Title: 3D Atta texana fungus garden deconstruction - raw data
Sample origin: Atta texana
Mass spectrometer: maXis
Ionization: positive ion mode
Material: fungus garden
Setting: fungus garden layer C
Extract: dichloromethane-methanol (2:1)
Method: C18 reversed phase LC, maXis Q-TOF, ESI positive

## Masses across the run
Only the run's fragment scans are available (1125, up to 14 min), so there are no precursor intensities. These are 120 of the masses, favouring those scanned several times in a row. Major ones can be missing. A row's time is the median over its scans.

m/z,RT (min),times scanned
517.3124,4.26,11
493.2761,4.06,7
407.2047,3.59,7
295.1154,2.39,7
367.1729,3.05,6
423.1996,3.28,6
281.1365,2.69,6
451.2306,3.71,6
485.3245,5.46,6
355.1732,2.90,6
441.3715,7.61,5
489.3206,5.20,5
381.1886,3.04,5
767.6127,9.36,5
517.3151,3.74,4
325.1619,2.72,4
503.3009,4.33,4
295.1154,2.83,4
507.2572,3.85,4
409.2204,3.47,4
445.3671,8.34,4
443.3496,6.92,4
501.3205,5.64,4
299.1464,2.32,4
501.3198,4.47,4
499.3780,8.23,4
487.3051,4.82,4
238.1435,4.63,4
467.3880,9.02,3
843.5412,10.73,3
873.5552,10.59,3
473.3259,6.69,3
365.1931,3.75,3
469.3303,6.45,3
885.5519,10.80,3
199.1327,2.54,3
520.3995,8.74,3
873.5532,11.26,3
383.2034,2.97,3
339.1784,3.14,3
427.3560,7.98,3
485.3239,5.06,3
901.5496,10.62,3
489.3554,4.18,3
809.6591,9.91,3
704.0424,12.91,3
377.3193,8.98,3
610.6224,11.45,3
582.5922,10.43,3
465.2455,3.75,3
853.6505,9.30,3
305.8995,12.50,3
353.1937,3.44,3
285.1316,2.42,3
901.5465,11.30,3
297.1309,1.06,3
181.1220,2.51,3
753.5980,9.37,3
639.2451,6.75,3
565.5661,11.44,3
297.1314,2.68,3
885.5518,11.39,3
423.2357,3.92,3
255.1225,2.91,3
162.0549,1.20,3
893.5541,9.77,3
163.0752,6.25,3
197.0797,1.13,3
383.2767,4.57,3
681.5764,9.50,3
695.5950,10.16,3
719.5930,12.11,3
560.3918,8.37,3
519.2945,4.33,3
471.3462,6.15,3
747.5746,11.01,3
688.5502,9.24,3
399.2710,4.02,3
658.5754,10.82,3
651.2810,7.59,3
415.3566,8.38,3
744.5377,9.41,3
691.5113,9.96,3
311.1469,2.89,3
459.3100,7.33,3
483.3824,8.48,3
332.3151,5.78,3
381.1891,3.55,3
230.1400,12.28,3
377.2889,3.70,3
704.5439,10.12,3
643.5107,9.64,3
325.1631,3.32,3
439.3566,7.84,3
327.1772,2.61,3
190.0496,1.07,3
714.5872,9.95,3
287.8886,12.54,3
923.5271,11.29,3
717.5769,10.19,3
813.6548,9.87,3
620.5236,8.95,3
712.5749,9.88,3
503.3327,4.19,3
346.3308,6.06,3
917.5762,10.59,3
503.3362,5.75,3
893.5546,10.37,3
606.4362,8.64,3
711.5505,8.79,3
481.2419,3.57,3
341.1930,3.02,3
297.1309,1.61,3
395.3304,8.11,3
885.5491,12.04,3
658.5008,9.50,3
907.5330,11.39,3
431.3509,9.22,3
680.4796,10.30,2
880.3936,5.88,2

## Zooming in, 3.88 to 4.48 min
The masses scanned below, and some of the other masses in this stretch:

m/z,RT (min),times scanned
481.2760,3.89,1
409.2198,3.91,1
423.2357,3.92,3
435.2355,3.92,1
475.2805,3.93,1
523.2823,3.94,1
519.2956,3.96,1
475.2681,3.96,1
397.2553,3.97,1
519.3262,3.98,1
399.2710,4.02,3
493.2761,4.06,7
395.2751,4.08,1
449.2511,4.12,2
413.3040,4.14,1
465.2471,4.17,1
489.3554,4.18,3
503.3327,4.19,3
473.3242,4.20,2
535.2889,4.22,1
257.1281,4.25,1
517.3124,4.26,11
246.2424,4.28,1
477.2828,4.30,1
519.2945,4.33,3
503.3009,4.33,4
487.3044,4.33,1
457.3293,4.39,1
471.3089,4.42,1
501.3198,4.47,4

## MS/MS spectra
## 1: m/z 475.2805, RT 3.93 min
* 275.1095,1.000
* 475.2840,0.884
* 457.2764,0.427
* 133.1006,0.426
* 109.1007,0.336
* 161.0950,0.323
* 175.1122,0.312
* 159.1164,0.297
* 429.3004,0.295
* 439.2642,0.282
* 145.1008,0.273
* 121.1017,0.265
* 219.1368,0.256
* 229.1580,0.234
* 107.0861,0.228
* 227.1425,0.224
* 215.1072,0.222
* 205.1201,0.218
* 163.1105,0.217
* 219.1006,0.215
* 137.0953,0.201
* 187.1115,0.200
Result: Fragments with one fitting formula: 159.1164 C12H15+, 145.1008 C11H13+, 109.1007 C8H13+, 107.0861 C8H11+.

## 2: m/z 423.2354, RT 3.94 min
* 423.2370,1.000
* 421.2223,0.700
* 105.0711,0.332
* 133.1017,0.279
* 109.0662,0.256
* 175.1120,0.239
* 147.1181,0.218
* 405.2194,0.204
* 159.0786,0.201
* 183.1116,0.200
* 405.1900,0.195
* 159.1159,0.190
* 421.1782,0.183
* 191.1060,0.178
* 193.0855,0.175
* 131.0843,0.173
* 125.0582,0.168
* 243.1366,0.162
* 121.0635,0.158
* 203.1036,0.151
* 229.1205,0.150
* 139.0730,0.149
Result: Ion formula probably C21H36NaO7+. This scan alone may not settle the call.

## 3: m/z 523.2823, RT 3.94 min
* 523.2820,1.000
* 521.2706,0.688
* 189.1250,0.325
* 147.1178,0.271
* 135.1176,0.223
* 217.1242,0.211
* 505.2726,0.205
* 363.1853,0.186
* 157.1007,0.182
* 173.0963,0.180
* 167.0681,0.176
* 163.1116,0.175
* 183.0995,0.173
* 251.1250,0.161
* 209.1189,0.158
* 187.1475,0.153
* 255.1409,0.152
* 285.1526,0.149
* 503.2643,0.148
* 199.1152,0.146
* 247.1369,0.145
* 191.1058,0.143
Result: Losses from the precursor: H2O to 505.2726. Fragments with one fitting formula: 163.1116 C11H15O+, 157.1007 C12H13+, 135.1176 C10H15+.

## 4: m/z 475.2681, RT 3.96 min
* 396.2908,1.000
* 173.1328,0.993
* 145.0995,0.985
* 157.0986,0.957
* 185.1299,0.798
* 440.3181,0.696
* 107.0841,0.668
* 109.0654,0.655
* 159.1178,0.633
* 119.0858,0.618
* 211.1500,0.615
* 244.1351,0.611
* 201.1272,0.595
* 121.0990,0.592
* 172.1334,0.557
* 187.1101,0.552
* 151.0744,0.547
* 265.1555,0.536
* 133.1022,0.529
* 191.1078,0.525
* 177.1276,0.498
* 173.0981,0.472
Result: Ion formula probably C27H39O7+. This scan alone may not settle the call.

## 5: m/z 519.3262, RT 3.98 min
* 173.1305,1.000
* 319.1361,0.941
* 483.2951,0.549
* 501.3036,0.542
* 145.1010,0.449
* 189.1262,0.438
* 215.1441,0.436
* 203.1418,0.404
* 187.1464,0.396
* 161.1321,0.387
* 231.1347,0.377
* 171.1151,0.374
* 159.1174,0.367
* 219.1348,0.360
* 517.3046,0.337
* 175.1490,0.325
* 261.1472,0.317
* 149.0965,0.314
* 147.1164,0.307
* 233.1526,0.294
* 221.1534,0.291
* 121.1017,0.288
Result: Ion formula probably C28H48NaO7+. This scan alone may not settle the call.
Peak formulas, by exact mass: 145.1010: C11H13+; 147.1164: C11H15+; 149.0965: C10H13O+; 159.1174: C12H15+; 161.1321: C12H17+; 189.1262: C13H17O+; 203.1418: C14H19O+; 219.1348: C12H20NaO2+; 221.1534: C14H21O2+; 231.1347: C13H20NaO2+; 233.1526: C15H21O2+

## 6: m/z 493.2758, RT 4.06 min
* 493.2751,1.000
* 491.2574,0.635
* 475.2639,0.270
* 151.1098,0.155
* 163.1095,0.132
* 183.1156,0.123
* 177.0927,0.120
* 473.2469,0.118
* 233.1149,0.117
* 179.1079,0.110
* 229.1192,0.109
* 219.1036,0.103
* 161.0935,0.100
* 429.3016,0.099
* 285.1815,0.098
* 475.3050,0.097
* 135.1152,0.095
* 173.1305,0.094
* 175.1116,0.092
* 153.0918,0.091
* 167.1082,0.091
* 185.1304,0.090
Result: Ion formula probably C25H42NaO8+. This scan alone may not settle the call.
Peak formulas, by exact mass: 151.1098: C8H16NaO+; 153.0918: C9H13O2+; 161.0935: C9H14NaO+; 163.1095: C9H16NaO+; 175.1116: C12H15O+; 229.1192: C13H18NaO2+; 233.1149: C12H18NaO3+; 285.1815: C17H26NaO2+; 475.2639: C25H40NaO7+ (loss of H2O); 493.2751: C25H42NaO8+ (precursor)

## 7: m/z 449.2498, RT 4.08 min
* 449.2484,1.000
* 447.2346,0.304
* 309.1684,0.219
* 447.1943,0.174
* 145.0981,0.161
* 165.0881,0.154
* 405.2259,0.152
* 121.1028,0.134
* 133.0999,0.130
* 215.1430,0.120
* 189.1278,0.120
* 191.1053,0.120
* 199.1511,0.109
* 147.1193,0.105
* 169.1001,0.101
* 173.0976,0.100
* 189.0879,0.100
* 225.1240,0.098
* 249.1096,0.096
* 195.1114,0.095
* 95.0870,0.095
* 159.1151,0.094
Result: Ion formula probably C23H38NaO7+.

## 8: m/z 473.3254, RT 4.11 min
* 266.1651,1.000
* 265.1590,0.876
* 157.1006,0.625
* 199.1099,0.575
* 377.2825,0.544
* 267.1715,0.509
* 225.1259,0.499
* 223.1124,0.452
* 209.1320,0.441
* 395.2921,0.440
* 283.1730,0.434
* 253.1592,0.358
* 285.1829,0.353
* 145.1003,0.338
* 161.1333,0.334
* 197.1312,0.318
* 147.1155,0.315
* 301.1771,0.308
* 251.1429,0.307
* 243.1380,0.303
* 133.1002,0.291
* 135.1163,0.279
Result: The ion is C29H45O5+.
Peak formulas, by exact mass: 135.1163: C10H15+; 145.1003: C11H13+; 157.1006: C12H13+; 161.1333: C12H17+; 209.1320: C16H17+; 223.1124: C16H15O+; 243.1380: C16H19O2+; 251.1429: C18H19O+; 253.1592: C18H21O+; 266.1651: C19H22O+•; 377.2825: C27H37O+; 395.2921: C27H39O2+ (loss of C2H6O3)
Possible structures for C29H44O5 [M+H]+ (probability): Hecogenin acetate, CC(=O)OC1CCC2(C)C(CCC3C2CC(=O)C2(C)C3CC3OC4(CCC(C)CO4)C(C)C32)C1, p=0.14; not listed, p=0.86

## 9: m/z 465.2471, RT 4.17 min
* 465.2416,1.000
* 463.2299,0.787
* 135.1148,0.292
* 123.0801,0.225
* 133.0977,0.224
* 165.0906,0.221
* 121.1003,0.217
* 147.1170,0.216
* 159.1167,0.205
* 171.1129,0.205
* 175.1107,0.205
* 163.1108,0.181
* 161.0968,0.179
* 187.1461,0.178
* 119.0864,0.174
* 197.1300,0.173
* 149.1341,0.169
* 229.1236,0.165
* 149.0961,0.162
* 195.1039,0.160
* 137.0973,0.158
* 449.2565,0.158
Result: Fragments with one fitting formula: 171.1129 C8H15N2O2+, 159.1167 C12H15+, 149.0961 C10H13O+, 147.1170 C11H15+.

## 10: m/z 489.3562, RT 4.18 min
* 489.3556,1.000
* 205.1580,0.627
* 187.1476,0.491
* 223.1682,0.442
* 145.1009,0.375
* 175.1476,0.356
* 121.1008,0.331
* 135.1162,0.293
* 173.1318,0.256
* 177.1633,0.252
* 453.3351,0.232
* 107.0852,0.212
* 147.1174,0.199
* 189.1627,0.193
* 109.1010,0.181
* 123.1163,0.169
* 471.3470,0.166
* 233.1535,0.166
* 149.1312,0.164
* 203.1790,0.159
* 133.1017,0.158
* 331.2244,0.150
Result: The ion is C30H49O5+. Class: Prenol lipids.
Peak formulas, by exact mass: 107.0852: C8H11+; 109.1010: C8H13+; 123.1163: C9H15+; 135.1162: C10H15+; 145.1009: C11H13+; 147.1174: C11H15+; 173.1318: C13H17+; 175.1476: C13H19+; 177.1633: C13H21+; 187.1476: C14H19+; 189.1627: C14H21+; 203.1790: C15H23+; 205.1580: C14H21O+; 223.1682: C14H23O2+; 233.1535: C15H21O2+; 453.3351: C30H45O3+ (loss of 2 H2O); 471.3470: C30H47O4+ (loss of H2O); 489.3556: C30H49O5+ (precursor)

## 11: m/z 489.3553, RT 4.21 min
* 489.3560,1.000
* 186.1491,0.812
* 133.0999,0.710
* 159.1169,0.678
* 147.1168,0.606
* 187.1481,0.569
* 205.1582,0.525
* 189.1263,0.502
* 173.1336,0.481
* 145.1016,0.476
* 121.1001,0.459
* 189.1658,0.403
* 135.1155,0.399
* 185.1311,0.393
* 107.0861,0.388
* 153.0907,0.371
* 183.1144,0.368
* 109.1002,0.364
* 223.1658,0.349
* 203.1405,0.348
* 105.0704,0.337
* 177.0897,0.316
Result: The ion is C30H49O5+.
Peak formulas, by exact mass: 105.0704: C8H9+; 107.0861: C8H11+; 109.1002: C8H13+; 145.1016: C11H13+; 147.1168: C11H15+; 153.0907: C9H13O2+; 159.1169: C12H15+; 187.1481: C14H19+; 189.1263: C13H17O+; 205.1582: C14H21O+; 489.3560: C30H49O5+ (precursor)

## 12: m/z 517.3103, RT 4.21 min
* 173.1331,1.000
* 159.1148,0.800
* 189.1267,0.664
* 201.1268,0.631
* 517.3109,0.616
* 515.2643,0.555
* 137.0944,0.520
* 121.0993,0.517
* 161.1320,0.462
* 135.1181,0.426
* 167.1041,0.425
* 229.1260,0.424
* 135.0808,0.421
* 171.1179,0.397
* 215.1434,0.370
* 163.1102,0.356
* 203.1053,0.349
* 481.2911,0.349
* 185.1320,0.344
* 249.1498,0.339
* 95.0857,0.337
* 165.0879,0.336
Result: Ion formula probably C28H46NaO7+. This scan alone may not settle the call.
Peak formulas, by exact mass: 95.0857: C7H11+; 135.0808: C9H11O+; 137.0944: C7H14NaO+; 161.1320: C12H17+; 163.1102: C9H16NaO+; 165.0879: C8H14NaO2+; 167.1041: C8H16NaO2+; 173.1331: C13H17+; 185.1320: C14H17+; 189.1267: C13H17O+; 201.1268: C14H17O+; 215.1434: C15H19O+; 517.3109: C28H46NaO7+ (precursor)

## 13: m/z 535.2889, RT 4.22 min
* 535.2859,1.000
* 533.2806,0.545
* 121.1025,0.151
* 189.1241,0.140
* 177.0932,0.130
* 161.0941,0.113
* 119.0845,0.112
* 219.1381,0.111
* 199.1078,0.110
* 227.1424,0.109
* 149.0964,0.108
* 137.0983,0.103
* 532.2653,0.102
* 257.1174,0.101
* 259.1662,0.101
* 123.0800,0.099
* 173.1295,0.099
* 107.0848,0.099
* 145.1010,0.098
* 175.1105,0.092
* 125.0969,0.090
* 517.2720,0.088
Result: Fragments with one fitting formula: 149.0964 C10H13O+, 145.1010 C11H13+, 107.0848 C8H11+.

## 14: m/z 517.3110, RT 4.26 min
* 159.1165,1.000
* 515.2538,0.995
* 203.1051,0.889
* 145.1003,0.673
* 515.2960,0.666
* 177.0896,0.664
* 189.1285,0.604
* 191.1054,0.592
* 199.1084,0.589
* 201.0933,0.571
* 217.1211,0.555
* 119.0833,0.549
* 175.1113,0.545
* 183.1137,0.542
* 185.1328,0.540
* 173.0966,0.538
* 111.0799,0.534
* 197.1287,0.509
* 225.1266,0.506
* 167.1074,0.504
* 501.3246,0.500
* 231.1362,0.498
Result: Ion formula probably C28H46NaO7+. This scan alone may not settle the call.
Peak formulas, by exact mass: 111.0799: C7H11O+; 145.1003: C11H13+; 159.1165: C12H15+; 167.1074: C10H15O2+; 173.0966: C12H13O+; 175.1113: C12H15O+; 185.1328: C14H17+; 199.1084: C12H16NaO+; 203.1051: C11H16NaO2+; 217.1211: C14H17O2+; 225.1266: C16H17O+; 231.1362: C13H20NaO2+

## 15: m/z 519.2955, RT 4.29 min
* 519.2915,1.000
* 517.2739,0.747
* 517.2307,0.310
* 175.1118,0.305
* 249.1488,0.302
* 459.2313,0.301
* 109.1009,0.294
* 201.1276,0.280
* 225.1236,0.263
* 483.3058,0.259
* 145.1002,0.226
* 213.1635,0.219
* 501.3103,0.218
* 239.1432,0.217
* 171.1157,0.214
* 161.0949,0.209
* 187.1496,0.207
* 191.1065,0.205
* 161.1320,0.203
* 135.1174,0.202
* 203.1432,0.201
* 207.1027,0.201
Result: Fragments with one fitting formula: 161.1320 C12H17+, 145.1002 C11H13+, 135.1174 C10H15+, 109.1009 C8H13+.

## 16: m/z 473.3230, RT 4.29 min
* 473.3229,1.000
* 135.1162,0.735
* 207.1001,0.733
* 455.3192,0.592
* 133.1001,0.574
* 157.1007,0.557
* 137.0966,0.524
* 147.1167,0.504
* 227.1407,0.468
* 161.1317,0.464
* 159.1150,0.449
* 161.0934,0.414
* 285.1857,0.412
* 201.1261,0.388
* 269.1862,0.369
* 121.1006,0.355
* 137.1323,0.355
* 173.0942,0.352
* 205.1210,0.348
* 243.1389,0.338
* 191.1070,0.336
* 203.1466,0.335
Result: Ion formula probably C29H45O5+. This scan alone may not settle the call.

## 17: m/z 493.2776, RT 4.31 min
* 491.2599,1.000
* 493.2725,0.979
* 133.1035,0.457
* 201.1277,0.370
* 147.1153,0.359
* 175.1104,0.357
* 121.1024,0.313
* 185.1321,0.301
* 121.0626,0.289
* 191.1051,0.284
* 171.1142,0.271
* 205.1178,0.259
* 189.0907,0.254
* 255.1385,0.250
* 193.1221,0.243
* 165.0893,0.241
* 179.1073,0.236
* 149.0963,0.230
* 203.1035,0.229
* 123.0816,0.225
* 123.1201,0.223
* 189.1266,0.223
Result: Fragments with one fitting formula: 149.0963 C10H13O+.

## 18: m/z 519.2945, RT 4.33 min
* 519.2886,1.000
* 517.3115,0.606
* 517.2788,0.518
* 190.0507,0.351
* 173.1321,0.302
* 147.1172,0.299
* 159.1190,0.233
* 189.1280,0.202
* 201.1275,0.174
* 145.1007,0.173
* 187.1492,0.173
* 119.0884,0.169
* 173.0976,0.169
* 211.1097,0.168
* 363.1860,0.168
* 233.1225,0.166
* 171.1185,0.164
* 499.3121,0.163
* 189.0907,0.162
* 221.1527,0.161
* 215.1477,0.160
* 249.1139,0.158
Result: Fragments with one fitting formula: 173.1321 C13H17+, 147.1172 C11H15+, 145.1007 C11H13+.

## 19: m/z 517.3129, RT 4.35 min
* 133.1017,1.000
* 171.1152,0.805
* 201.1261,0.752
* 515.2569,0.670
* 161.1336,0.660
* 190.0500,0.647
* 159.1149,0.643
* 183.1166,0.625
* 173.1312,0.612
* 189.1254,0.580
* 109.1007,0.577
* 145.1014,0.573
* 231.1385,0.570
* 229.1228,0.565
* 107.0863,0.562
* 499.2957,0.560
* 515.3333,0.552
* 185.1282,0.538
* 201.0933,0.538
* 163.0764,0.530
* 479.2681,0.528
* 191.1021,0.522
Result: Ion formula probably C28H46NaO7+. This scan alone may not settle the call.

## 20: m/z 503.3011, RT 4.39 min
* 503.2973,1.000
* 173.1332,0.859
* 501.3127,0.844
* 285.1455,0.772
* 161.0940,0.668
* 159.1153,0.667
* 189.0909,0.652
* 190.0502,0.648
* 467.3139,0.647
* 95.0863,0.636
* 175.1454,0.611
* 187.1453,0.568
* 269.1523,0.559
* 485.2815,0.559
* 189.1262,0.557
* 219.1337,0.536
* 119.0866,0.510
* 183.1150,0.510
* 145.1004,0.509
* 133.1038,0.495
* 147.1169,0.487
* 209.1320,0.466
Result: The ion is C29H43O7+.

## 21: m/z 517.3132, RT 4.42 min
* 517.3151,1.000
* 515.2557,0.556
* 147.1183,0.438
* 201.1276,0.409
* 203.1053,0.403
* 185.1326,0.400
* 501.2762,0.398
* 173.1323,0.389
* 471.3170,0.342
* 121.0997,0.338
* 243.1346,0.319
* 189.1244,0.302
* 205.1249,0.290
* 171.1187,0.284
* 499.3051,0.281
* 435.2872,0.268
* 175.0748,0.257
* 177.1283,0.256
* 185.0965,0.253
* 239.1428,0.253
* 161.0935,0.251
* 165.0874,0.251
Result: Ion formula probably C28H46NaO7+. This scan alone may not settle the call.
Peak formulas, by exact mass: 161.0935: C9H14NaO+; 173.1323: C13H17+; 175.0748: C11H11O2+; 185.0965: C13H13O+; 185.1326: C14H17+; 189.1244: C11H18NaO+; 201.1276: C14H17O+; 239.1428: C17H19O+; 243.1346: C14H20NaO2+; 499.3051: C28H44NaO6+ (loss of H2O); 517.3151: C28H46NaO7+ (precursor)

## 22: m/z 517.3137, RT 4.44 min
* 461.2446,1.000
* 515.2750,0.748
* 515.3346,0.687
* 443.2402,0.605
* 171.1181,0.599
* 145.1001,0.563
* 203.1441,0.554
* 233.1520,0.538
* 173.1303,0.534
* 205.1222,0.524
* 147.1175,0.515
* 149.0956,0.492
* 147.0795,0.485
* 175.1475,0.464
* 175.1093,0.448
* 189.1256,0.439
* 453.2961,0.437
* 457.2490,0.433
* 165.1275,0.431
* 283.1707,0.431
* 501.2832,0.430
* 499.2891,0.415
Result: Ion formula probably C28H46NaO7+. This scan alone may not settle the call.
Peak formulas, by exact mass: 145.1001: C11H13+; 147.0795: C10H11O+; 147.1175: C11H15+; 149.0956: C10H13O+; 165.1275: C11H17O+; 175.1093: C10H16NaO+; 175.1475: C13H19+; 189.1256: C11H18NaO+; 205.1222: C13H17O2+; 233.1520: C13H22NaO2+; 443.2402: C24H36NaO6+ (loss of C4H10O); 453.2961: C27H42NaO4+ (loss of CH2O2 + H2O); 501.2832: C27H42NaO7+ (loss of CH4)

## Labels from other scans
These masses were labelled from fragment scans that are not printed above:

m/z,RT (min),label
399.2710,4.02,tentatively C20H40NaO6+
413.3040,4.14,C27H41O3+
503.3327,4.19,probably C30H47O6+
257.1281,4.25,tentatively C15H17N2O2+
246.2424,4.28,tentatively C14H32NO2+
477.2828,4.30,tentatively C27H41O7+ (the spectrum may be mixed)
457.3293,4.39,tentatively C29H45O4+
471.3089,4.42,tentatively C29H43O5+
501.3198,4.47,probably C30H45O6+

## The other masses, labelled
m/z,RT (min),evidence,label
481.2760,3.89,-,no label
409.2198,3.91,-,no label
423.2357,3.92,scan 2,tentatively C21H36NaO7+
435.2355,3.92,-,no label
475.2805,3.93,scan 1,no label
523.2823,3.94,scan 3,no label
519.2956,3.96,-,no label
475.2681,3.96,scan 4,tentatively C27H39O7+
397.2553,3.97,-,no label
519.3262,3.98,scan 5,tentatively C28H48NaO7+
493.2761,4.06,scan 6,tentatively C25H42NaO8+
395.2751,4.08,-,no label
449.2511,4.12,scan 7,tentatively C23H38NaO7+
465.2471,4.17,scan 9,no label
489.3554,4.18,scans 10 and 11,C30H49O5+
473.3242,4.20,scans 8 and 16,C29H45O5+
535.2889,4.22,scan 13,no label
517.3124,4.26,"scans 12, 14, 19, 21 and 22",tentatively C28H46NaO7+
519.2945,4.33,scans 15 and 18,no label
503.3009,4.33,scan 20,probably C29H43O7+
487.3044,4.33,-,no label